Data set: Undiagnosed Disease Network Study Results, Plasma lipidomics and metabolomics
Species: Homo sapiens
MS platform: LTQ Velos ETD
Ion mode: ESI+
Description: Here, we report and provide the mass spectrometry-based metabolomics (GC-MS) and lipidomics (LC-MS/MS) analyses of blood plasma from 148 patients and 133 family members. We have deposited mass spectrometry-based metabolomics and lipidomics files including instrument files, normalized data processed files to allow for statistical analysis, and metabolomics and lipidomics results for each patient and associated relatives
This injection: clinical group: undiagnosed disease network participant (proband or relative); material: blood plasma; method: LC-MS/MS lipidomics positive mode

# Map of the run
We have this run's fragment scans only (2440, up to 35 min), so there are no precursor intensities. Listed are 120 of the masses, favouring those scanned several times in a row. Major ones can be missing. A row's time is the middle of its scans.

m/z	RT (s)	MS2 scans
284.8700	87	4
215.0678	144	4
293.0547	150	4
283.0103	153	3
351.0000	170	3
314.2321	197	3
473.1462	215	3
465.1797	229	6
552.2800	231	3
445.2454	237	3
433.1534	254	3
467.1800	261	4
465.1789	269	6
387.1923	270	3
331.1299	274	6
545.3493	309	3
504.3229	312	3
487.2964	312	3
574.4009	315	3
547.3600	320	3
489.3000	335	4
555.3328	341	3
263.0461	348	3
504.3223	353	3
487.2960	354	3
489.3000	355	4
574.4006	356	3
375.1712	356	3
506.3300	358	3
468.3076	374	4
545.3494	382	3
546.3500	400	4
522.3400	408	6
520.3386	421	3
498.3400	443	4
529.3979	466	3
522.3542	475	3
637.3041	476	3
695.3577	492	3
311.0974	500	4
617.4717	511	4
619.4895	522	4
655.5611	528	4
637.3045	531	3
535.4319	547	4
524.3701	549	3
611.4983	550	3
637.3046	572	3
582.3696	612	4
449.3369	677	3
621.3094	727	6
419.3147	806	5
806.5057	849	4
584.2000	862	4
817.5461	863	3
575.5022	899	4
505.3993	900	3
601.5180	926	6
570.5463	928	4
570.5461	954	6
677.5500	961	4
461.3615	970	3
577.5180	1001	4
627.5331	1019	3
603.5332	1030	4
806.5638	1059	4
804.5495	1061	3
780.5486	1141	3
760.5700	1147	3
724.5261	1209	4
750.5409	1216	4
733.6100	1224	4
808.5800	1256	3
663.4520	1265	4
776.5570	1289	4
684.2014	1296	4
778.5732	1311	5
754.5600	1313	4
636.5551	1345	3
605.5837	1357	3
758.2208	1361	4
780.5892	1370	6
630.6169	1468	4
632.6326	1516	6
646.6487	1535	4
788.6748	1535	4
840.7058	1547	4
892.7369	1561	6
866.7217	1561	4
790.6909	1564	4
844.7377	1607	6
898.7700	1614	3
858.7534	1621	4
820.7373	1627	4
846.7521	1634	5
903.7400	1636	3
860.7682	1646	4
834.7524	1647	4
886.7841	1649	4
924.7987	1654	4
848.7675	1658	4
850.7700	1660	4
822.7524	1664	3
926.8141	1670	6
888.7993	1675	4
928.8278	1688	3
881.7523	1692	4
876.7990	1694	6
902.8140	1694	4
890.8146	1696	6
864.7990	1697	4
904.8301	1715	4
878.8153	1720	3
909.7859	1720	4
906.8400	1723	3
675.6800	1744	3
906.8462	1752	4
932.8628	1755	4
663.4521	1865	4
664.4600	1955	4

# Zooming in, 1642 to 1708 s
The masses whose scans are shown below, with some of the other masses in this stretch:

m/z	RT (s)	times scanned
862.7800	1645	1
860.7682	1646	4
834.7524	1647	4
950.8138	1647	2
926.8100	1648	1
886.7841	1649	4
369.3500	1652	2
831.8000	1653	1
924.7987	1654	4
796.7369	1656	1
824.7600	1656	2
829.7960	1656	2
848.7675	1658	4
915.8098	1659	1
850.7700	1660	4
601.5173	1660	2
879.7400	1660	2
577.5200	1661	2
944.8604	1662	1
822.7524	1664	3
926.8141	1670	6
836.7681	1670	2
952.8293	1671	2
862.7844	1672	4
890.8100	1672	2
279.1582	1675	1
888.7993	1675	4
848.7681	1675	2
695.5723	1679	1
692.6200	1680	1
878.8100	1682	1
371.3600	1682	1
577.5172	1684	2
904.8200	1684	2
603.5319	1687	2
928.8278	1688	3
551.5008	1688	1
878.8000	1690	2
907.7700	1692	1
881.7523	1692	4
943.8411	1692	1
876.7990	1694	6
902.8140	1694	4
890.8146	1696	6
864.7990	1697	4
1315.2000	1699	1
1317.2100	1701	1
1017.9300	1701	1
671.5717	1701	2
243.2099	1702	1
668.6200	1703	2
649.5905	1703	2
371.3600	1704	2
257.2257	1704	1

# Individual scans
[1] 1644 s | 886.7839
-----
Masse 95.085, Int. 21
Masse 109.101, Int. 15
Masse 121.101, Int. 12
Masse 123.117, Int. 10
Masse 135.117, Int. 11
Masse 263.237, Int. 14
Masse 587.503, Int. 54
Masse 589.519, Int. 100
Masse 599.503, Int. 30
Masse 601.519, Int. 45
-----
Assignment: triacylglycerol; TG 53:4; C56H100O6; [M+NH4]+.
Assigned peaks: m/z 95.085 C7H11+ | m/z 109.101 C8H13+ | m/z 121.101 C9H13+ | m/z 123.117 C9H15+ | m/z 135.117 C10H15+ | m/z 263.237 C18H31O+ | m/z 587.503 C38H67O4+ | m/z 589.519 C38H69O4+ | m/z 599.503 C39H67O4+ | m/z 601.519 C39H69O4+

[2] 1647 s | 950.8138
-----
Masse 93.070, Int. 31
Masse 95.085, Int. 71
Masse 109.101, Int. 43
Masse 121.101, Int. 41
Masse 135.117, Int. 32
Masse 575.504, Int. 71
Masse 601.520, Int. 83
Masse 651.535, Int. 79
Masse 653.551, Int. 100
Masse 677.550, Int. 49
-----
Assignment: triacylglycerol; TG 58:7; C61H104O6; [M+NH4]+.
Assigned peaks: m/z 93.070 C7H9+ | m/z 95.085 C7H11+ | m/z 109.101 C8H13+ | m/z 121.101 C9H13+ | m/z 135.117 C10H15+ | m/z 575.504 C37H67O4+ | m/z 601.520 C39H69O4+ | m/z 651.535 C43H71O4+ | m/z 653.551 C43H73O4+ | m/z 677.550 C45H73O4+

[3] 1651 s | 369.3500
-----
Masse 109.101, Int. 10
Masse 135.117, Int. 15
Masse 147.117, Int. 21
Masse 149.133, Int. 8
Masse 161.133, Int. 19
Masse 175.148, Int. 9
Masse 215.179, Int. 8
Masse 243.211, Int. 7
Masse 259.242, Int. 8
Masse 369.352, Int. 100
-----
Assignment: The ion is C27H45+. (p = 1.00). Likely class: Steroids and steroid derivatives.
Assigned peaks: m/z 109.101 C8H13+ | m/z 135.117 C10H15+ | m/z 147.117 C11H15+ | m/z 149.133 C11H17+ | m/z 161.133 C12H17+ | m/z 175.148 C13H19+ | m/z 215.179 C16H23+ | m/z 243.211 C18H27+ | m/z 259.242 C19H31+ | m/z 369.352 C27H45+ (precursor)

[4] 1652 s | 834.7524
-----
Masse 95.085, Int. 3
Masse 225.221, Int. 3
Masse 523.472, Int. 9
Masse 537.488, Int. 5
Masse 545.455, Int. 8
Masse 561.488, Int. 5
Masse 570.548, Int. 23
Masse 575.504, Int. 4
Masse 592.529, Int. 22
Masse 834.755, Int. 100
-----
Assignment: The ion is C52H100NO6+. (p = 0.98). Likely class: Glycerolipids. A better scan would help confirm this.
Assigned peaks: m/z 95.085 C7H11+ | m/z 225.221 C15H29O+ | m/z 523.472 C33H63O4+ | m/z 537.488 C34H65O4+ | m/z 561.488 C36H65O4+ | m/z 575.504 C37H67O4+ | m/z 592.529 C37H70NO4+ | m/z 834.755 C52H100NO6+ (precursor)

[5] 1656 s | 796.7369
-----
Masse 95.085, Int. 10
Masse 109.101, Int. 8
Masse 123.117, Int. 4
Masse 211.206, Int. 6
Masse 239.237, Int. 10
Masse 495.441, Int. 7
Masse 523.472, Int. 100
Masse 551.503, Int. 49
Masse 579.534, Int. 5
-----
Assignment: triacylglycerol; TG 46:0; C49H94O6; [M+NH4]+.
Assigned peaks: m/z 95.085 C7H11+ | m/z 109.101 C8H13+ | m/z 123.117 C9H15+ | m/z 211.206 C14H27O+ | m/z 239.237 C16H31O+ | m/z 495.441 C31H59O4+ | m/z 523.472 C33H63O4+ | m/z 551.503 C35H67O4+ | m/z 579.534 C37H71O4+

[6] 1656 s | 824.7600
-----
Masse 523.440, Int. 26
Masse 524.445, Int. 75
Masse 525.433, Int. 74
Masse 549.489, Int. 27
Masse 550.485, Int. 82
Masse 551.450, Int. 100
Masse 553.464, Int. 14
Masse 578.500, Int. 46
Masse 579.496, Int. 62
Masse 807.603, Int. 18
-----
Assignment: Ion formula probably C51H100NO6+. The selected precursor is its M+2 isotope peak.

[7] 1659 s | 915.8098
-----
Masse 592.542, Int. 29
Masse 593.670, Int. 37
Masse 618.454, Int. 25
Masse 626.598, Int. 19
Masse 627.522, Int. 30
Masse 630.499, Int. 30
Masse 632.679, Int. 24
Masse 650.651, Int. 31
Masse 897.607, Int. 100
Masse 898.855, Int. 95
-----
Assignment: Ion formula probably C57H107N2O6+. Another ion of the same compound would help confirm this.

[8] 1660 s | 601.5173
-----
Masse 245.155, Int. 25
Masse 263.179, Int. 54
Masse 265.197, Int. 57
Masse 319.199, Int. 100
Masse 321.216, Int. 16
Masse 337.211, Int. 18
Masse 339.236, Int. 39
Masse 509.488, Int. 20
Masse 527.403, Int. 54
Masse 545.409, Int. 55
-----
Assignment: Ion formula probably C39H69O4+. A better scan would help confirm this. Some main peaks are unassigned, so the spectrum may be mixed.

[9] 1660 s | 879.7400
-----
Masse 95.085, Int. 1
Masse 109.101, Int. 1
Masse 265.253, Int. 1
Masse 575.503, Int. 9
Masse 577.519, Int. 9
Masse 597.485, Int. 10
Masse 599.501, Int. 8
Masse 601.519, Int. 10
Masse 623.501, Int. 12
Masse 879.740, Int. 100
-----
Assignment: Ion C55H100NaO6+, likely [M+Na]+ of C55H100O6; structure open. (p = 0.99).
Assigned peaks: m/z 95.085 C7H11+ | m/z 109.101 C8H13+ | m/z 265.253 C18H33O+ | m/z 575.503 C37H67O4+ | m/z 601.519 C39H69O4+ | m/z 623.501 C39H68NaO4+ | m/z 879.740 C55H100NaO6+ (precursor)

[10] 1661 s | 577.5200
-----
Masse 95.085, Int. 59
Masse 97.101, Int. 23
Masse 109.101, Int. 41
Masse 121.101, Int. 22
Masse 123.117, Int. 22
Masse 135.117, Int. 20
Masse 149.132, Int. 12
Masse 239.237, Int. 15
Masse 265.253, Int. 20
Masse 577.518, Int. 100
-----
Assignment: The ion is C37H69O4+. (p = 1.00). Likely class: Glycerolipids.
Assigned peaks: m/z 95.085 C7H11+ | m/z 97.101 C7H13+ | m/z 109.101 C8H13+ | m/z 121.101 C9H13+ | m/z 123.117 C9H15+ | m/z 135.117 C10H15+ | m/z 149.132 C11H17+ | m/z 239.237 C16H31O+ | m/z 265.253 C18H33O+ | m/z 577.518 C37H69O4+ (precursor)

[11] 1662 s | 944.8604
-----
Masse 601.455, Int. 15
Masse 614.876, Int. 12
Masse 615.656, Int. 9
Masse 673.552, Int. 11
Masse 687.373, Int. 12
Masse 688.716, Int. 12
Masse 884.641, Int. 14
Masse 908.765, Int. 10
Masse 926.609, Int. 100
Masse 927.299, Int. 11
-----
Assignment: Ion formula probably C60H114NO6+. Some main peaks are unassigned, so the spectrum may be mixed.

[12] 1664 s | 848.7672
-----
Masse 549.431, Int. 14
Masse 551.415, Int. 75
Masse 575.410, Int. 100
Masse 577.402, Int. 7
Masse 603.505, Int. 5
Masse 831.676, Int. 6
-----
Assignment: Ion formula probably C53H102NO6+. A better scan would help confirm this. Some main peaks are unassigned, so the spectrum may be mixed.

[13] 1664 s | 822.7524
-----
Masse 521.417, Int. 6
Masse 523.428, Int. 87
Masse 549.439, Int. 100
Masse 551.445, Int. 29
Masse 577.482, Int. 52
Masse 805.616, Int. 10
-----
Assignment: Ion formula probably C51H100NO6+. Some main peaks are unassigned, so the spectrum may be mixed.

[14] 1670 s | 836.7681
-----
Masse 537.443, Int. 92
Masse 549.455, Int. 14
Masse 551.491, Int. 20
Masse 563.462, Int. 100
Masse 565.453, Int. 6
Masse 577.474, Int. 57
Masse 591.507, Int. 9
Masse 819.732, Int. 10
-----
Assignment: Ion formula probably C52H102NO6+. Some main peaks are unassigned, so the spectrum may be mixed.

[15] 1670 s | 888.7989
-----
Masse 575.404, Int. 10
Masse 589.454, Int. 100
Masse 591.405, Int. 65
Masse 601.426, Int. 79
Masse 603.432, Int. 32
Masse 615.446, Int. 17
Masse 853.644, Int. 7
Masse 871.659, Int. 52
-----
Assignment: The ion is C56H106NO6+. A better scan would help confirm this. Some main peaks are unassigned, so the spectrum may be mixed.

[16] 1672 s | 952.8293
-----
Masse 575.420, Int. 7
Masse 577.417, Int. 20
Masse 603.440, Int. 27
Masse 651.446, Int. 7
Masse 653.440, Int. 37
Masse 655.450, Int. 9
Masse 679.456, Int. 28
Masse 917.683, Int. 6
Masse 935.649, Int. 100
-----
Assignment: Ion formula probably C61H110NO6+. Some main peaks are unassigned, so the spectrum may be mixed.

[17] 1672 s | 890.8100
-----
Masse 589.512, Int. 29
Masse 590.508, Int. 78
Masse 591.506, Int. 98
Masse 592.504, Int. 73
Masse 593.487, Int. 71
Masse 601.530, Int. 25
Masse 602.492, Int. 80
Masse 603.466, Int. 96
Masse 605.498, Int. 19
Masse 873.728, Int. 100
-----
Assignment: Ion formula probably C56H106NO6+. The selected precursor is its M+2 isotope peak.

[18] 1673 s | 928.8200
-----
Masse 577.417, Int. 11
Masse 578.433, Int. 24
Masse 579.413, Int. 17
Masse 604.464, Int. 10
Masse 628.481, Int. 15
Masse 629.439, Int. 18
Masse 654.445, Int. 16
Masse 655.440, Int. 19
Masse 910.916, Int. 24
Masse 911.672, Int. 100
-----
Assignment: Ion formula probably C59H108NO6+. The selected precursor is its M+2 isotope peak.

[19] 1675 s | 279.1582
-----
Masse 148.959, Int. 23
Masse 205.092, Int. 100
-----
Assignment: Ion formula probably C16H23O4+. Some main peaks are unassigned, so the spectrum may be mixed.

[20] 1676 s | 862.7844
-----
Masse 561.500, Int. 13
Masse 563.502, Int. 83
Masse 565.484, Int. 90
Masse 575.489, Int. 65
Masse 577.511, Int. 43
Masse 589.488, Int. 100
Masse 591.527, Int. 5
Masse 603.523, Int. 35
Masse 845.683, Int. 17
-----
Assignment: The ion is C54H104NO6+. (p = 0.94).
Assigned peaks: m/z 563.502 C36H67O4+ | m/z 565.484 C35H65O5+ | m/z 575.489 C36H65NO4+• | m/z 603.523 C38H69NO4+•

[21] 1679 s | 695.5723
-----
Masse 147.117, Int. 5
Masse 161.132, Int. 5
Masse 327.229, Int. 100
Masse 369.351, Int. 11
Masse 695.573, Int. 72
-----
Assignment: Likely the lipid CE 20:4 (C47H76O2, [M+Na]+). (p = 0.80).
Assigned peaks: m/z 147.117 C11H15+ | m/z 161.132 C12H17+ | m/z 327.229 C20H32NaO2+ | m/z 369.351 C27H45+ | m/z 695.573 C47H76NaO2+ (precursor)

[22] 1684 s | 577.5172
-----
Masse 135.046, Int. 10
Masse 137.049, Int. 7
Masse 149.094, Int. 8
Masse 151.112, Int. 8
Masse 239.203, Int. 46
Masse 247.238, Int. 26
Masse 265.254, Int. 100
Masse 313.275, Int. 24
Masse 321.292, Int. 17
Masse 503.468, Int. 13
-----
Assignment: Ion formula probably C37H69O4+. A better scan would help confirm this.

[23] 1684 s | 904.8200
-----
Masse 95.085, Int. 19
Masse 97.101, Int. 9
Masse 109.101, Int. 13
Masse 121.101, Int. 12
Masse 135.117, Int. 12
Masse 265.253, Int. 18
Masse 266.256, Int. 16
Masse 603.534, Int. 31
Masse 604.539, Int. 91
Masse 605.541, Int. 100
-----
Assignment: The ion is C57H108NO6+. The selected precursor is its M+2 isotope peak.

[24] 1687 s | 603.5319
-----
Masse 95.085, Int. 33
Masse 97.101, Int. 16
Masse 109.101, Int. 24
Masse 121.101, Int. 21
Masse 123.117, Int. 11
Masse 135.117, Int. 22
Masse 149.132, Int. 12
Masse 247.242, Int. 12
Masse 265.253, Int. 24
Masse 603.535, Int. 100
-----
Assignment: The ion is C39H71O4+. (p = 1.00).
Assigned peaks: m/z 95.085 C7H11+ | m/z 97.101 C7H13+ | m/z 109.101 C8H13+ | m/z 121.101 C9H13+ | m/z 123.117 C9H15+ | m/z 135.117 C10H15+ | m/z 149.132 C11H17+ | m/z 247.242 C18H31+ | m/z 265.253 C18H33O+ | m/z 603.535 C39H71O4+ (precursor)

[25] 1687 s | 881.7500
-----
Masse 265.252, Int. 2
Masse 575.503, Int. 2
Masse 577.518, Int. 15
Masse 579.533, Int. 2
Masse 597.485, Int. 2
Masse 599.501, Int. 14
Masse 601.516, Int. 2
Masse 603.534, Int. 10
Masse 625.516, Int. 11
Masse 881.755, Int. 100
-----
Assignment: Ion C55H102NaO6+, likely [M+Na]+ of C55H102O6; structure open. (p = 0.94).
Assigned peaks: m/z 265.252 C18H33O+ | m/z 597.485 C37H66NaO4+ | m/z 625.516 C39H70NaO4+ | m/z 881.755 C55H102NaO6+ (precursor)

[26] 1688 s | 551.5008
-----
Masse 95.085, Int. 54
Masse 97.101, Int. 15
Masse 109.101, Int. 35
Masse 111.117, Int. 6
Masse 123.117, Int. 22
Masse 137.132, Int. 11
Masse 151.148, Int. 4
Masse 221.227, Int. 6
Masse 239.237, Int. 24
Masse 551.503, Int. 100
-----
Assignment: The ion is C35H67O4+. (p = 1.00). Likely class: Glycerolipids.
Assigned peaks: m/z 95.085 C7H11+ | m/z 97.101 C7H13+ | m/z 109.101 C8H13+ | m/z 111.117 C8H15+ | m/z 123.117 C9H15+ | m/z 137.132 C10H17+ | m/z 151.148 C11H19+ | m/z 221.227 C16H29+ | m/z 239.237 C16H31O+ | m/z 551.503 C35H67O4+ (precursor)

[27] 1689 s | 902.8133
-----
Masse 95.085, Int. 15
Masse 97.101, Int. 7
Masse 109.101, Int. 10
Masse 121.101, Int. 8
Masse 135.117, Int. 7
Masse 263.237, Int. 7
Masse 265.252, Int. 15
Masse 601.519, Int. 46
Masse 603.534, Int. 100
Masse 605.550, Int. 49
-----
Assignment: triacylglycerol; TG 54:3; C57H104O6; [M+NH4]+.
Assigned peaks: m/z 95.085 C7H11+ | m/z 97.101 C7H13+ | m/z 109.101 C8H13+ | m/z 121.101 C9H13+ | m/z 135.117 C10H15+ | m/z 263.237 C18H31O+ | m/z 265.252 C18H33O+ | m/z 601.519 C39H69O4+ | m/z 603.534 C39H71O4+ | m/z 605.550 C39H73O4+

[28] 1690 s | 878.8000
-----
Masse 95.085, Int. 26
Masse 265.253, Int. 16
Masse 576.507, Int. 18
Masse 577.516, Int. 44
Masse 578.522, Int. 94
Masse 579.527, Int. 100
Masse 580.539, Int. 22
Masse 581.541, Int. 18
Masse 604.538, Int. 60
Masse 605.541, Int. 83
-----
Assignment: Small ions: 95.085 C7H11+. No confident formula. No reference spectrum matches.

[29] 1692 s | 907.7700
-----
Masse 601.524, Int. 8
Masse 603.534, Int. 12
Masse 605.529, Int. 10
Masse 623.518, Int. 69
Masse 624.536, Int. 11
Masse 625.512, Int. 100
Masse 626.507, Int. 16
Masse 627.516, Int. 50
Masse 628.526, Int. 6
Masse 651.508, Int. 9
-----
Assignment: Elutes with scan 27, and together they fit one molecule, C57H104O6, as [M+NH4]+ there and [M+Na]+ here. The ion is then C57H104NaO6+.

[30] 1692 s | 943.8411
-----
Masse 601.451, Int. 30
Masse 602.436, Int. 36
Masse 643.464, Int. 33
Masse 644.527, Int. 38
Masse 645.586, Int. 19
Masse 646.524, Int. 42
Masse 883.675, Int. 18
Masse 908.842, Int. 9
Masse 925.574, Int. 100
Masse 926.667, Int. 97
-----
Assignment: Ion formula probably C59H111N2O6+. Another ion of the same compound would help confirm this. Some main peaks are unassigned, so the spectrum may be mixed.

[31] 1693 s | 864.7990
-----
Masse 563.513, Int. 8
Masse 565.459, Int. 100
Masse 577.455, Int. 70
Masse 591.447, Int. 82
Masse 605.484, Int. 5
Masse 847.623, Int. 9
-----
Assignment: Ion formula probably C54H106NO6+. A better scan would help confirm this. Some main peaks are unassigned, so the spectrum may be mixed.

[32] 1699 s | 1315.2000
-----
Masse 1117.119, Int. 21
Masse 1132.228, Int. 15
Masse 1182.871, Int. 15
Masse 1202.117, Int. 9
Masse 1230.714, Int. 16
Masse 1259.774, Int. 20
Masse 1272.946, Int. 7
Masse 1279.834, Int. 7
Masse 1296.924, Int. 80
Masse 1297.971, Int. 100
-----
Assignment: The ion is C90H156NO4+. Another ion of the same compound would help confirm this. Some main peaks are unassigned, so the spectrum may be mixed.

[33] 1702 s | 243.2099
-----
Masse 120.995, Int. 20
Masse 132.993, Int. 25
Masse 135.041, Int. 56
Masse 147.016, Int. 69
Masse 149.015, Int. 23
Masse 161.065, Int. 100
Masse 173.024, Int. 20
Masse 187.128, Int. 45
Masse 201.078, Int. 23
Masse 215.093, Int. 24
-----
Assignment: The ion is C18H27+. A better scan would help confirm this. Some main peaks are unassigned, so the spectrum may be mixed.

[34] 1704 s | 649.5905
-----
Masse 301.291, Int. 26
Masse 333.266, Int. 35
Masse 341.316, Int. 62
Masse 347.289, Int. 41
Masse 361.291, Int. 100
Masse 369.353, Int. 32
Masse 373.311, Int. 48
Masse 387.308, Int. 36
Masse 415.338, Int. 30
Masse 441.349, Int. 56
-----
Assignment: Ion formula probably C45H77O2+. A better scan would help confirm this. Some main peaks are unassigned, so the spectrum may be mixed.

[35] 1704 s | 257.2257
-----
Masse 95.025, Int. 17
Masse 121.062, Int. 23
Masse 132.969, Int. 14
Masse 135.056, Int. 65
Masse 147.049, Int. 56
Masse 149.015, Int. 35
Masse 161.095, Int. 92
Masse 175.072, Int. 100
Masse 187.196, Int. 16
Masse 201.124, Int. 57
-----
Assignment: The ion is C19H29+. A better scan would help confirm this. Some main peaks are unassigned, so the spectrum may be mixed.

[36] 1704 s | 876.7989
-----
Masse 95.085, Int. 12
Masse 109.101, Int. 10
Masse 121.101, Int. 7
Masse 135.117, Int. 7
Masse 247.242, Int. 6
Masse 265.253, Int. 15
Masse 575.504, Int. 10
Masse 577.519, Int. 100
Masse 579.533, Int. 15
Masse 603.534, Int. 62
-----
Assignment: This mass peaks at the same time as that of scan 25, and the two masses fit one molecule, C55H102O6, as [M+Na]+ there and [M+NH4]+ here. Lipid: TG 52:2 (C55H102O6, [M+NH4]+).
Assigned peaks: m/z 95.085 C7H11+ | m/z 109.101 C8H13+ | m/z 121.101 C9H13+ | m/z 135.117 C10H15+ | m/z 247.242 C18H31+ | m/z 265.253 C18H33O+ | m/z 575.504 C37H67O4+ | m/z 577.519 C37H69O4+ | m/z 579.533 C37H71O4+ | m/z 603.534 C39H71O4+

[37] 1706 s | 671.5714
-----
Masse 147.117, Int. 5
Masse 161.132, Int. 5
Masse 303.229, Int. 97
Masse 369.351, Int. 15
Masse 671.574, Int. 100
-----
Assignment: Tentatively the lipid CE 18:2 (C45H76O2, [M+Na]+). (p = 0.58).
Assigned peaks: m/z 147.117 C11H15+ | m/z 161.132 C12H17+ | m/z 303.229 C18H32NaO2+ | m/z 369.351 C27H45+ | m/z 671.574 C45H76NaO2+ (precursor)

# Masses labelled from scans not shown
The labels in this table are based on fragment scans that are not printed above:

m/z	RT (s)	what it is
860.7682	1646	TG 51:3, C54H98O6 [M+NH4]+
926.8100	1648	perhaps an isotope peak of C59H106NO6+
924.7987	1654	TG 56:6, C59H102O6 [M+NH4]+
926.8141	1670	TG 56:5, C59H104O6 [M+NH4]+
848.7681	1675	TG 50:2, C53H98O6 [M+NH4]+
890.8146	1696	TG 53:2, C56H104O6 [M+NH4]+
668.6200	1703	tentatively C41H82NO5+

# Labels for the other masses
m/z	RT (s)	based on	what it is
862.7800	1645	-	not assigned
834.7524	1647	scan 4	probably C52H100NO6+
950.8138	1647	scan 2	TG 58:7, C61H104O6 [M+NH4]+
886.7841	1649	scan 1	TG 53:4, C56H100O6 [M+NH4]+
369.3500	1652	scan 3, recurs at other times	C27H45+ (perhaps background, or a peak's tail)
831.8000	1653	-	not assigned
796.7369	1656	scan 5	TG 46:0, C49H94O6 [M+NH4]+
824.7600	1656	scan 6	perhaps an isotope peak of C51H100NO6+
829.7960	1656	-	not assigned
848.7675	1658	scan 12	tentatively C53H102NO6+ (the spectrum may be mixed)
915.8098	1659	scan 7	tentatively C57H107N2O6+
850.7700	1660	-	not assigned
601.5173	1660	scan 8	tentatively C39H69O4+ (the spectrum may be mixed)
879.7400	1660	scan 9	probably C55H100O6 [M+Na]+
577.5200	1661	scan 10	C37H69O4+
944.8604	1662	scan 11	tentatively C60H114NO6+ (the spectrum may be mixed)
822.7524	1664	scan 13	tentatively C51H100NO6+ (the spectrum may be mixed)
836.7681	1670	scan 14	tentatively C52H102NO6+ (the spectrum may be mixed)
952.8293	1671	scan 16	tentatively C61H110NO6+ (the spectrum may be mixed)
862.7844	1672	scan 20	C54H104NO6+
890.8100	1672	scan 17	perhaps an isotope peak of C56H106NO6+
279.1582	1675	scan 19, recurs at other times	tentatively C16H23O4+ (the spectrum may be mixed) (perhaps background, or a peak's tail)
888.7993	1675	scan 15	probably C56H106NO6+ (the spectrum may be mixed)
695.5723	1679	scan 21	likely CE 20:4, C47H76O2 [M+Na]+
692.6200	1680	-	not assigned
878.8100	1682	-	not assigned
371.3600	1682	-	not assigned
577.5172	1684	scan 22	tentatively C37H69O4+
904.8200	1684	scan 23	perhaps an isotope peak of C57H108NO6+
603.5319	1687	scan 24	C39H71O4+
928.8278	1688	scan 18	perhaps an isotope peak of C59H108NO6+
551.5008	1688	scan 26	C35H67O4+
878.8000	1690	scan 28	not assigned
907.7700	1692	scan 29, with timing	probably [M+Na]+ of the molecule that gives 902.8140 (TG 54:3)
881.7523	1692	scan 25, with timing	probably [M+Na]+ of the molecule that gives 876.7990 (TG 52:2)
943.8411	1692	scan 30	tentatively C59H111N2O6+ (the spectrum may be mixed)
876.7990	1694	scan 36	TG 52:2, C55H102O6 [M+NH4]+
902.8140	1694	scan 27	TG 54:3, C57H104O6 [M+NH4]+
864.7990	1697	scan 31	tentatively C54H106NO6+ (the spectrum may be mixed)
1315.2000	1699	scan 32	probably C90H156NO4+ (the spectrum may be mixed)
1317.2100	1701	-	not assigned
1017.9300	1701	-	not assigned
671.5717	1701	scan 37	tentatively CE 18:2, C45H76O2 [M+Na]+
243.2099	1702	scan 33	probably C18H27+ (the spectrum may be mixed)
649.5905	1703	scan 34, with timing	probably [M+H]+ of the molecule that gives 671.5717 (tentatively CE 18:2)
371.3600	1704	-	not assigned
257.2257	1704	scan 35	probably C19H29+ (the spectrum may be mixed)

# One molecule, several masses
- At 1694 s, 2 masses probably come from one molecule, TG 52:2 (C55H102O6): 876.7990 [M+NH4]+ and 881.7523 [M+Na]+.
- At 1694 s, 2 masses probably come from one molecule, TG 54:3 (C57H104O6): 902.8140 [M+NH4]+ and 907.7700 [M+Na]+.
- At 1701 s, 2 masses probably come from one molecule, tentatively CE 18:2 (C45H76O2): 671.5717 [M+Na]+ and 649.5905 [M+H]+.